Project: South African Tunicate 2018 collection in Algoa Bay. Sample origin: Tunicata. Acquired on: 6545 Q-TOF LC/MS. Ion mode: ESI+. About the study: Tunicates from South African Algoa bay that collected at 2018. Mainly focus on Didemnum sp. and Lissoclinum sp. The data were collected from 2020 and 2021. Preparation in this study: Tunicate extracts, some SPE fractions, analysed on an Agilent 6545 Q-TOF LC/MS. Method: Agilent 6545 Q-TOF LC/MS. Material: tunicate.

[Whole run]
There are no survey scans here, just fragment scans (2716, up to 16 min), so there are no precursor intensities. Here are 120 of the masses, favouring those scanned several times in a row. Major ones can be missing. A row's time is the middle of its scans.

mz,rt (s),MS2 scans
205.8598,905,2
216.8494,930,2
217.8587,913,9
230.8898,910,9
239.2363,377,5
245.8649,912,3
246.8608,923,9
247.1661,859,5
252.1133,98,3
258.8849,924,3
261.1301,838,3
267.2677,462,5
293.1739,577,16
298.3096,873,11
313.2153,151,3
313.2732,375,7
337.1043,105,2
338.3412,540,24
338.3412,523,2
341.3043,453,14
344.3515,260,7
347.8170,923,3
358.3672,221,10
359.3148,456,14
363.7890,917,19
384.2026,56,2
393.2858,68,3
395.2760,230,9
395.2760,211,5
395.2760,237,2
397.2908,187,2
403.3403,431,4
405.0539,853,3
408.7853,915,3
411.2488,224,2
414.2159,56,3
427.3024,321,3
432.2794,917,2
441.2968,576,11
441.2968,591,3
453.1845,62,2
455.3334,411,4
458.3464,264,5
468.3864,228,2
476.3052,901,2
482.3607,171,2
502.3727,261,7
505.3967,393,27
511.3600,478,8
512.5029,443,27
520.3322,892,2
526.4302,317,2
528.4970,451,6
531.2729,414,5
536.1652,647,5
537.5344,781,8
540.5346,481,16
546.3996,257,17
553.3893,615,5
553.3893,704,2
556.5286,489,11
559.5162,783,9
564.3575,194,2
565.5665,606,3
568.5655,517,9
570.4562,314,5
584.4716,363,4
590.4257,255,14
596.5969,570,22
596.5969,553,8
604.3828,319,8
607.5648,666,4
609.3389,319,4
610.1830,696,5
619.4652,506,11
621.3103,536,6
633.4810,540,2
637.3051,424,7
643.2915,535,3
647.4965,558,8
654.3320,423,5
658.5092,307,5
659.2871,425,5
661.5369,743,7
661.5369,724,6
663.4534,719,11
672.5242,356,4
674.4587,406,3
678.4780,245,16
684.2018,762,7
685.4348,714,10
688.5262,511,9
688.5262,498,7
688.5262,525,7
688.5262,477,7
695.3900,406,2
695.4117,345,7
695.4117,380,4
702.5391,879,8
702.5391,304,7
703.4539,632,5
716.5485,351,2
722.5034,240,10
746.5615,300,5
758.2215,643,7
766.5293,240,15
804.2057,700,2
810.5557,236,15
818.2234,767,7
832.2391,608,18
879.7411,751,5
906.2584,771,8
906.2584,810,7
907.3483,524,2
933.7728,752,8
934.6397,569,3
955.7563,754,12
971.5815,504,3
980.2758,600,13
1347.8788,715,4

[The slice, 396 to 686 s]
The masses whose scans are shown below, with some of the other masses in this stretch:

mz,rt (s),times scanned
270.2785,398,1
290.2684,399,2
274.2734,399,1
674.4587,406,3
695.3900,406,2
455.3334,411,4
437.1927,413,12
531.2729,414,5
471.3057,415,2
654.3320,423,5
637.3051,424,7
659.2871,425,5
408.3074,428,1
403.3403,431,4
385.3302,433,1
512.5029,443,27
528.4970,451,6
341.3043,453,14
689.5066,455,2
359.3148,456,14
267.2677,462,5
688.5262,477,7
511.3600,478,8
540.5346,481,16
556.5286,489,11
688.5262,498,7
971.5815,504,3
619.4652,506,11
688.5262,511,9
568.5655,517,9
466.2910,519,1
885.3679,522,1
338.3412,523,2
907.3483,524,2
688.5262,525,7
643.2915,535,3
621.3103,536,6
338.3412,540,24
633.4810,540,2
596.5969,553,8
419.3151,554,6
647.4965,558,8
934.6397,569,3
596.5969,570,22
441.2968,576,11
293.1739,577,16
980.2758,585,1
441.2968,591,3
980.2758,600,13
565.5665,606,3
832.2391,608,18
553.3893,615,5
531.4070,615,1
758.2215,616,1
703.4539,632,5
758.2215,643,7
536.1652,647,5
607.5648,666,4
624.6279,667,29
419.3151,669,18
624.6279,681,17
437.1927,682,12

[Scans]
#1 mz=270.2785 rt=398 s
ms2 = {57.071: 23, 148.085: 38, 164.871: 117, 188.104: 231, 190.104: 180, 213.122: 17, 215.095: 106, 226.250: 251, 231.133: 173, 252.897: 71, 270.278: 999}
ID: Ion formula probably C17H36NO+. This scan alone may not settle the call.

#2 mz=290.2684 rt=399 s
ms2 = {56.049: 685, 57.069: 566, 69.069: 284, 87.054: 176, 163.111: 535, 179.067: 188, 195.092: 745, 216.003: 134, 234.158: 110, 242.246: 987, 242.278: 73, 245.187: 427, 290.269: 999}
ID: Ion formula C16H36NO3+; adduct and structure open. This scan alone may not settle the call.

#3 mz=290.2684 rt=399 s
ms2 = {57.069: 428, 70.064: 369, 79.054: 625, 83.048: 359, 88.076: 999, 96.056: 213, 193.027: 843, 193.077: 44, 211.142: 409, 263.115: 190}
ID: Ion formula probably C16H36NO3+.
Peak assignments: 88.076 C4H10NO+; 79.054 C6H7+; 70.064 C4H8N+; 57.069 C4H9+

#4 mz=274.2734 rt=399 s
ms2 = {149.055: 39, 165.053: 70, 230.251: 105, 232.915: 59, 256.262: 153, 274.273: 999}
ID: Ion formula C16H36NO2+; adduct and structure open.

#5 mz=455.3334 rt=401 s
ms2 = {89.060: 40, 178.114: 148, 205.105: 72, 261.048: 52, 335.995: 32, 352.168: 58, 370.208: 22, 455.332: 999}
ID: Ion formula probably C24H48NaO6+. This scan alone may not settle the call.

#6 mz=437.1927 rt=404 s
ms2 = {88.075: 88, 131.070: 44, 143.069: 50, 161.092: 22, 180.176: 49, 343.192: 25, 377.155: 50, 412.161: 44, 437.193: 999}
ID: Ion formula probably C24H30NaO6+. This scan alone may not settle the call.

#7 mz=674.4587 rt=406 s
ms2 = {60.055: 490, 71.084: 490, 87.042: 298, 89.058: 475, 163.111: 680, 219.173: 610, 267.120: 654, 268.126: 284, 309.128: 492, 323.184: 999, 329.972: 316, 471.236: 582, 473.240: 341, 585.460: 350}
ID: Ion formula probably C39H64NO8+. This scan alone may not settle the call.

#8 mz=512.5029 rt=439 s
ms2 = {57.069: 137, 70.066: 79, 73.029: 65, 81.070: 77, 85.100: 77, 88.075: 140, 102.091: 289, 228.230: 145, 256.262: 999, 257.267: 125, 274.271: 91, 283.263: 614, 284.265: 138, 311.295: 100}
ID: Ion formula C32H66NO3+; adduct and structure open.
Peak assignments: 311.295 C20H39O2+; 283.263 C18H35O2+; 256.262 C16H34NO+; 102.091 C5H12NO+; 88.075 C4H10NO+; 81.070 C6H9+; 73.029 C3H5O2+; 70.066 C4H8N+; 57.069 C4H9+

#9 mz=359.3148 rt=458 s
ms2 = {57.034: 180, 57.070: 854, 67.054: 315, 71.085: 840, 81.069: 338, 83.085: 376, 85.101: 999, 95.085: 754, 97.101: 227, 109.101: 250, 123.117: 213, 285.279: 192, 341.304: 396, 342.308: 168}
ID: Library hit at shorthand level: MG 18:0 | C21H42O4 | [M+H]+. Belongs to monoacylglycerol.
Peak assignments: 341.304 C21H41O3+ (H2O lost); 285.279 C18H37O2+ (C3H6O2 lost); 123.117 C9H15+; 109.101 C8H13+; 97.101 C7H13+; 95.085 C7H11+; 85.101 C6H13+; 83.085 C6H11+; 81.069 C6H9+; 71.085 C5H11+; 67.054 C5H7+; 57.070 C4H9+; 57.034 C3H5O+

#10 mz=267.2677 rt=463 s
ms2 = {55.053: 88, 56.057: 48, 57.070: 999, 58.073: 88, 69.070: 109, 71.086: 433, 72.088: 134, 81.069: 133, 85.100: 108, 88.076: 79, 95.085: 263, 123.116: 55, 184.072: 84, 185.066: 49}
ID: Ion formula C18H35O+; adduct and structure open. Likely class: Fatty Acyls.
Peak assignments: 123.116 C9H15+; 95.085 C7H11+; 85.100 C6H13+; 81.069 C6H9+; 71.086 C5H11+; 69.070 C5H9+; 57.070 C4H9+; 55.053 C4H7+

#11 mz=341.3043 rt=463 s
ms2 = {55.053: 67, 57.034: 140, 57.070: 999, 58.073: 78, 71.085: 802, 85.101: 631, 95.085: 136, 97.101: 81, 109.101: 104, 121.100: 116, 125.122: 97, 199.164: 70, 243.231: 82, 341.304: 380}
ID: Elutes with scan 9, and together they fit one molecule, C21H42O4, as [M+H]+ there and [M+H-H2O]+ here. That would make the ion C21H41O3+.
Peak assignments: 341.304 C21H41O3+ (precursor); 243.231 C15H31O2+ (C6H10O lost); 121.100 C9H13+; 109.101 C8H13+; 97.101 C7H13+; 95.085 C7H11+; 85.101 C6H13+; 71.085 C5H11+; 57.070 C4H9+; 57.034 C3H5O+

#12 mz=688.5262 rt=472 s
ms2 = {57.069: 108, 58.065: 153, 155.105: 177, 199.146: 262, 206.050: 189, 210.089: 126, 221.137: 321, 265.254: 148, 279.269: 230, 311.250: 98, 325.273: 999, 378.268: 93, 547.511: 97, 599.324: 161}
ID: Ion formula probably C38H75NO7P+. Likely class: Glycerophospholipids.
Peak assignments: 547.511 C36H67O3+; 325.273 C20H37O3+; 279.269 C19H35O+; 210.089 C7H17NO4P+; 58.065 C3H8N+; 57.069 C4H9+

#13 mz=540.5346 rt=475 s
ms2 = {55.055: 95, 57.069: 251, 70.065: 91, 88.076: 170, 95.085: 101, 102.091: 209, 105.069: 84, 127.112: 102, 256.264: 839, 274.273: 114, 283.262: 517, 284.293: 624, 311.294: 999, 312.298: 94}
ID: Ion formula C34H70NO3+; adduct and structure open.
Peak assignments: 311.294 C20H39O2+; 284.293 C18H38NO+; 283.262 C18H35O2+; 274.273 C16H36NO2+; 256.264 C16H34NO+; 127.112 C8H15O+; 102.091 C5H12NO+; 95.085 C7H11+; 88.076 C4H10NO+; 70.065 C4H8N+; 57.069 C4H9+; 55.055 C4H7+

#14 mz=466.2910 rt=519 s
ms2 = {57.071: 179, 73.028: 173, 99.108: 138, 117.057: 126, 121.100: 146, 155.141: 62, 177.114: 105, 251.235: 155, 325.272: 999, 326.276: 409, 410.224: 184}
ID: lysophosphatidylethanolamine; LPE 17:1; C22H44NO7P; [M+H]+.
Peak assignments: 325.272 C20H37O3+; 177.114 C11H15NO+•; 121.100 C9H13+; 117.057 C8H7N+•; 73.028 C3H5O2+; 57.071 C4H9+

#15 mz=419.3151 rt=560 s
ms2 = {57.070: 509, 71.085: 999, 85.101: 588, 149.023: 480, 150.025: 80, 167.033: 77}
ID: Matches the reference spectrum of Diisononyl phthalate. Formula C26H42O4, ion [M+H]+, structure CC(C)CCCCCCOC(=O)c1ccccc1C(=O)OCCCCCCC(C)C. Stereochemistry is not determined. Belongs to Benzenoids > Benzene and substituted derivatives.
Peak assignments: 149.023 C8H5O3+; 85.101 C6H13+; 71.085 C5H11+; 57.070 C4H9+

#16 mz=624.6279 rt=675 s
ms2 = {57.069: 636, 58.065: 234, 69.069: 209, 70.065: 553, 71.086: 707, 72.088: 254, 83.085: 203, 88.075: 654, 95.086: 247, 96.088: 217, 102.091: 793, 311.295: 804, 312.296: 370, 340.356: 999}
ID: Ion formula probably C40H82NO3+.
Peak assignments: 340.356 C22H46NO+; 311.295 C20H39O2+; 95.086 C7H11+; 83.085 C6H11+; 71.086 C5H11+; 57.069 C4H9+

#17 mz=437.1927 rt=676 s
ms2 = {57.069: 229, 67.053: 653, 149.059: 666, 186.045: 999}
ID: Ion formula probably C24H30NaO6+. This scan alone may not settle the call.
Peak assignments: 149.059 C9H9O2+; 67.053 C5H7+; 57.069 C4H9+

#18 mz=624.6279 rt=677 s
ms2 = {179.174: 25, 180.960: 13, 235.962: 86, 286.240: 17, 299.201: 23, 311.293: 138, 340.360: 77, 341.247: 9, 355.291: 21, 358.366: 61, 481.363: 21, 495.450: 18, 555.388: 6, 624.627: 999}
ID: Ion formula probably C40H82NO3+.

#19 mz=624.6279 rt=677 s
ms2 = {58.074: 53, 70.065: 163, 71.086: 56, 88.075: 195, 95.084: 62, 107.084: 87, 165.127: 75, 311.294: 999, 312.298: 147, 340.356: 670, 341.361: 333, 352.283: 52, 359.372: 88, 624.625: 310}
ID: Tentatively 2-[2-hydroxyethyl(octadecyl)amino]ethyl octadecanoate, CCCCCCCCCCCCCCCCCCN(CCO)CCOC(=O)CCCCCCCCCCCCCCCCC or a related isomer (C40H81NO3, [M+H]+). Likely class: Fatty Acyls.
Peak assignments: 624.625 C40H82NO3+ (precursor); 340.356 C22H46NO+; 311.294 C20H39O2+; 165.127 C11H17O+; 88.075 C4H10NO+; 71.086 C5H11+; 70.065 C4H8N+

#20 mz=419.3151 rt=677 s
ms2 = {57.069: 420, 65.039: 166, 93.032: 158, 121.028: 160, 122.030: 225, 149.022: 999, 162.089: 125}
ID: Ion formula C26H43O4+; adduct and structure open. This scan alone may not settle the call. Some main peaks are unassigned, so the spectrum may be mixed.

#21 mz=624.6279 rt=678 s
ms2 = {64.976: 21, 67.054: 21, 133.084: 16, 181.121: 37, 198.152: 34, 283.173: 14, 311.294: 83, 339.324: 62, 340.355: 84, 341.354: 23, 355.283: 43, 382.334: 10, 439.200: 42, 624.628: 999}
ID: Ion formula probably C40H82NO3+.
Peak assignments: 624.628 C40H82NO3+ (precursor); 340.355 C22H46NO+; 339.324 C22H43O2+; 311.294 C20H39O2+; 67.054 C5H7+
Candidates for C40H81NO3 [M+H]+, with the chance of each: 2-[2-hydroxyethyl(octadecyl)amino]ethyl octadecanoate, CCCCCCCCCCCCCCCCCCN(CCO)CCOC(=O)CCCCCCCCCCCCCCCCC: 0.14; none of these: 0.86

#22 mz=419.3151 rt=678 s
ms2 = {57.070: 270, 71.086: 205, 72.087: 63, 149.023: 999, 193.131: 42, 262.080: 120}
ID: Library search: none. Ranked ion formulas (unconfirmed): C26H43O4+ 0.75. If right, neutral C26H42O4, [M+H]+. Assuming C26H43O4+: assigned product ions: 149.023 C8H5O3+, 71.086 C5H11+, 57.070 C4H9+.

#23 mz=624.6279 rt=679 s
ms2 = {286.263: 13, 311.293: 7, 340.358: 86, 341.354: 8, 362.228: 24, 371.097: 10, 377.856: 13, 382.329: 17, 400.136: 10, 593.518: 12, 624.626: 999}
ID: Ion formula probably C40H82NO3+.

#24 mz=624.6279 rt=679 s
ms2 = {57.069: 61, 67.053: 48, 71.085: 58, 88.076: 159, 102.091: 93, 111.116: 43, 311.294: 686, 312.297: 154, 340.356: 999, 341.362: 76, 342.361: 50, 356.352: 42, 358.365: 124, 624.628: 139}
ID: Tentatively 2-[2-hydroxyethyl(octadecyl)amino]ethyl octadecanoate, CCCCCCCCCCCCCCCCCCN(CCO)CCOC(=O)CCCCCCCCCCCCCCCCC or a related isomer (C40H81NO3, [M+H]+). Likely class: Fatty Acyls.
Peak assignments: 624.628 C40H82NO3+ (precursor); 356.352 C22H46NO2+; 340.356 C22H46NO+; 311.294 C20H39O2+; 102.091 C5H12NO+; 88.076 C4H10NO+; 71.085 C5H11+; 57.069 C4H9+

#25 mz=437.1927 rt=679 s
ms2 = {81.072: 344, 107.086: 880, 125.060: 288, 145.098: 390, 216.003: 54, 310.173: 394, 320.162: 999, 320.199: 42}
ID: Ion formula probably C24H30NaO6+. This scan alone may not settle the call.
Peak assignments: 320.162 C18H24O5+•; 125.060 C7H9O2+; 107.086 C8H11+

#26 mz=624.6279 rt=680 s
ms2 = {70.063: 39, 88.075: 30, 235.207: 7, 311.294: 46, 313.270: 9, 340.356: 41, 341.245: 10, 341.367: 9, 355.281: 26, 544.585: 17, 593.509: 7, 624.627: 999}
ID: Ion formula probably C40H82NO3+.
Peak assignments: 624.627 C40H82NO3+ (precursor); 340.356 C22H46NO+; 311.294 C20H39O2+; 235.207 C16H27O+; 88.075 C4H10NO+
Candidates for C40H81NO3 [M+H]+, with the chance of each: 2-[2-hydroxyethyl(octadecyl)amino]ethyl octadecanoate, CCCCCCCCCCCCCCCCCCN(CCO)CCOC(=O)CCCCCCCCCCCCCCCCC: 0.30; none of these: 0.70

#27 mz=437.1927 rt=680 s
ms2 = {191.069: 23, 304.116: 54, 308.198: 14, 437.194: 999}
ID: Ion formula probably C24H30NaO6+. This scan alone may not settle the call.

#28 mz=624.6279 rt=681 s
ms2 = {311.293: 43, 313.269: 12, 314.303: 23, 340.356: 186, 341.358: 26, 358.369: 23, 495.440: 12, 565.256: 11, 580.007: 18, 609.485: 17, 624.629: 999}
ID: Tentatively 2-[2-hydroxyethyl(octadecyl)amino]ethyl octadecanoate, CCCCCCCCCCCCCCCCCCN(CCO)CCOC(=O)CCCCCCCCCCCCCCCCC or a related isomer (C40H81NO3, [M+H]+). Likely class: Fatty Acyls. This scan alone may not settle the call.
Peak assignments: 624.629 C40H82NO3+ (precursor); 358.369 C22H48NO2+; 340.356 C22H46NO+; 311.293 C20H39O2+

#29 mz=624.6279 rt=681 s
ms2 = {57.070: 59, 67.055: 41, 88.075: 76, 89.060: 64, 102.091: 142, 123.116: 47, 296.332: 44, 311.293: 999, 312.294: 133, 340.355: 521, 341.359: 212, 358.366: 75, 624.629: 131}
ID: Tentatively 2-[2-hydroxyethyl(octadecyl)amino]ethyl octadecanoate, CCCCCCCCCCCCCCCCCCN(CCO)CCOC(=O)CCCCCCCCCCCCCCCCC or a related isomer (C40H81NO3, [M+H]+). Likely class: Fatty Acyls.
Peak assignments: 624.629 C40H82NO3+ (precursor); 358.366 C22H48NO2+; 340.355 C22H46NO+; 311.293 C20H39O2+; 296.332 C20H42N+; 123.116 C9H15+; 102.091 C5H12NO+; 88.075 C4H10NO+; 57.070 C4H9+

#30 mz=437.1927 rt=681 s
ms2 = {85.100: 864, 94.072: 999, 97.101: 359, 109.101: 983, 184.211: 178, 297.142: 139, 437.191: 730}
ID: Ion formula probably C24H30NaO6+. This scan alone may not settle the call.
Peak assignments: 437.191 C24H30NaO6+ (precursor); 109.101 C8H13+; 97.101 C7H13+; 85.100 C6H13+

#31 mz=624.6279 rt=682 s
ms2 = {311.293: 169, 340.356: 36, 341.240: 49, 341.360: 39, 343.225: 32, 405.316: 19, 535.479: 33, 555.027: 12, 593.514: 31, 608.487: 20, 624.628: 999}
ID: Ion formula probably C40H82NO3+.

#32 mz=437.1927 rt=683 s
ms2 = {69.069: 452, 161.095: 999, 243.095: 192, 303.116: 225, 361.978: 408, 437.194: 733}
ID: Ion formula probably C24H30NaO6+. This scan alone may not settle the call.
Peak assignments: 437.194 C24H30NaO6+ (precursor); 161.095 C11H13O+; 69.069 C5H9+

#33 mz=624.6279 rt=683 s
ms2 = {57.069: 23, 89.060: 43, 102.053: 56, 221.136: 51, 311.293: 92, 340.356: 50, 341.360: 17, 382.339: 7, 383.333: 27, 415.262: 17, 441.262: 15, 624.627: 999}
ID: Ion formula probably C40H82NO3+.

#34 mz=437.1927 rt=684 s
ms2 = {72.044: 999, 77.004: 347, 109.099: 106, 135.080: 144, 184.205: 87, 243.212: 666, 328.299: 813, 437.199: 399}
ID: Ion formula probably C24H30NaO6+. This scan alone may not settle the call. Some main peaks are unassigned, so the spectrum may be mixed.

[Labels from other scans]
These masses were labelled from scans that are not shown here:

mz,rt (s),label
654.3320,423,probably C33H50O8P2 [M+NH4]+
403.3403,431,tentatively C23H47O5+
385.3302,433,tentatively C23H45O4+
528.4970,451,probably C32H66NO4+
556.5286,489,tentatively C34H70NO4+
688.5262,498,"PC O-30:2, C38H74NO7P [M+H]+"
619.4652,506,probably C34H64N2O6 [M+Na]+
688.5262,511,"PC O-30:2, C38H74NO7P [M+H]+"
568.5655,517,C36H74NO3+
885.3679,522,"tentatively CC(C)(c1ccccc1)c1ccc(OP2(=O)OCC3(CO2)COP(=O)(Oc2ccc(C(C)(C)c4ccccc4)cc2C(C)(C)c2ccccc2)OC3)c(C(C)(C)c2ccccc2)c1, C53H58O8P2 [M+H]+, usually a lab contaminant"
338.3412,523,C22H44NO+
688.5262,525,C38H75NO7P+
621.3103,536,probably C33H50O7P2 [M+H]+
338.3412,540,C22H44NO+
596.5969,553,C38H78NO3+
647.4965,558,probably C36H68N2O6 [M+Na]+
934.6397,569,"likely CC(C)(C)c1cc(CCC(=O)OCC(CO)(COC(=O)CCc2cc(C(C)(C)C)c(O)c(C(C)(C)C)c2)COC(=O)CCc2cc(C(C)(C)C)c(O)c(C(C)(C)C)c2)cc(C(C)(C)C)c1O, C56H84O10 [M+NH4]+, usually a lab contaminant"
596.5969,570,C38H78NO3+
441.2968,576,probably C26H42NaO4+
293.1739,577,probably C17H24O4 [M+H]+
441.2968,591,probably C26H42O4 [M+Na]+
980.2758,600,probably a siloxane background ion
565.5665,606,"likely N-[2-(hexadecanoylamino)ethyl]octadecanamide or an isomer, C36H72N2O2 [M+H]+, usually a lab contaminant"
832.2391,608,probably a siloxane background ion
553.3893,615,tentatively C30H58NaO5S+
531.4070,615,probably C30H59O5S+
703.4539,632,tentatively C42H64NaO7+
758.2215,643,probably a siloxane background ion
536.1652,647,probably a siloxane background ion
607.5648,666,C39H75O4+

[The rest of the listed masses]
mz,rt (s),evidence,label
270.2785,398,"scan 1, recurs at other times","tentatively C17H36NO+ (perhaps background, or a peak's tail)"
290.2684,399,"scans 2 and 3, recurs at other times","probably C16H36NO3+ (perhaps background, or a peak's tail)"
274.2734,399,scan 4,probably C16H36NO2+
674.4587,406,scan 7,tentatively C39H64NO8+
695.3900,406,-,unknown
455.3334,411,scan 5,tentatively C24H48NaO6+
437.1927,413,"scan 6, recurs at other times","tentatively C24H30NaO6+ (perhaps background, or a peak's tail)"
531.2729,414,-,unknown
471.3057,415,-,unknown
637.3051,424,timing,probably [M+H]+ of the molecule that gives 654.3320 (C33H50O8P2)
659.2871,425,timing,probably [M+Na]+ of the molecule that gives 654.3320 (C33H50O8P2)
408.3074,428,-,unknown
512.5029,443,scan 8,C32H66NO3+
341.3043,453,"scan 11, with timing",probably [M+H-H2O]+ of the molecule that gives 359.3148 (putatively MG 18:0)
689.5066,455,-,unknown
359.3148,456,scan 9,"putatively MG 18:0, C21H42O4 [M+H]+"
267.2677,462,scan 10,C18H35O+
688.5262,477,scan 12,tentatively C38H75NO7P+
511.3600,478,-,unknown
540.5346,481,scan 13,C34H70NO3+
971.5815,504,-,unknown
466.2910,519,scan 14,"LPE 17:1, C22H44NO7P [M+H]+"
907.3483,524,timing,"probably [M+Na]+ of the molecule that gives 885.3679 (C53H58O8P2), usually a lab contaminant"
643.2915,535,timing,probably [M+Na]+ of the molecule that gives 621.3103 (C33H50O7P2)
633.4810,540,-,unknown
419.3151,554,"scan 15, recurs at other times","putatively Diisononyl phthalate or an isomer, C26H42O4 [M+H]+, usually a lab contaminant (perhaps background, or a peak's tail)"
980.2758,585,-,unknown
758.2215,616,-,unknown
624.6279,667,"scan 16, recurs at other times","tentatively C40H82NO3+ (perhaps background, or a peak's tail)"
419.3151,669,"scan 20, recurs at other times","probably C26H43O4+ (the spectrum may be mixed) (perhaps background, or a peak's tail)"
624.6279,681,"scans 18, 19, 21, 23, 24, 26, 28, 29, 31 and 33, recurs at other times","tentatively 2-[2-hydroxyethyl(octadecyl)amino]ethyl octadecanoate or an isomer, C40H81NO3 [M+H]+, usually a lab contaminant (perhaps background, or a peak's tail)"
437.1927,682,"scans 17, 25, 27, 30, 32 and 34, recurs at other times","tentatively C24H30NaO6+ (perhaps background, or a peak's tail)"

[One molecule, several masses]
- At 423 s, 3 masses probably come from one molecule, C33H50O8P2: 654.3320 [M+NH4]+, 637.3051 [M+H]+ and 659.2871 [M+Na]+.
- At 456 s, 2 masses probably come from one molecule, putatively MG 18:0 (C21H42O4): 359.3148 [M+H]+ and 341.3043 [M+H-H2O]+.
- At 522 s, 2 masses probably come from one molecule, tentatively CC(C)(c1ccccc1)c1ccc(OP2(=O)OCC3(CO2)COP(=O)(Oc2ccc(C(C)(C)c4ccccc4)cc2C(C)(C)c2ccccc2)OC3)c(C(C)(C)c2ccccc2)c1 (C53H58O8P2), usually a lab contaminant: 885.3679 [M+H]+ and 907.3483 [M+Na]+.
- At 536 s, 2 masses probably come from one molecule, C33H50O7P2: 621.3103 [M+H]+ and 643.2915 [M+Na]+.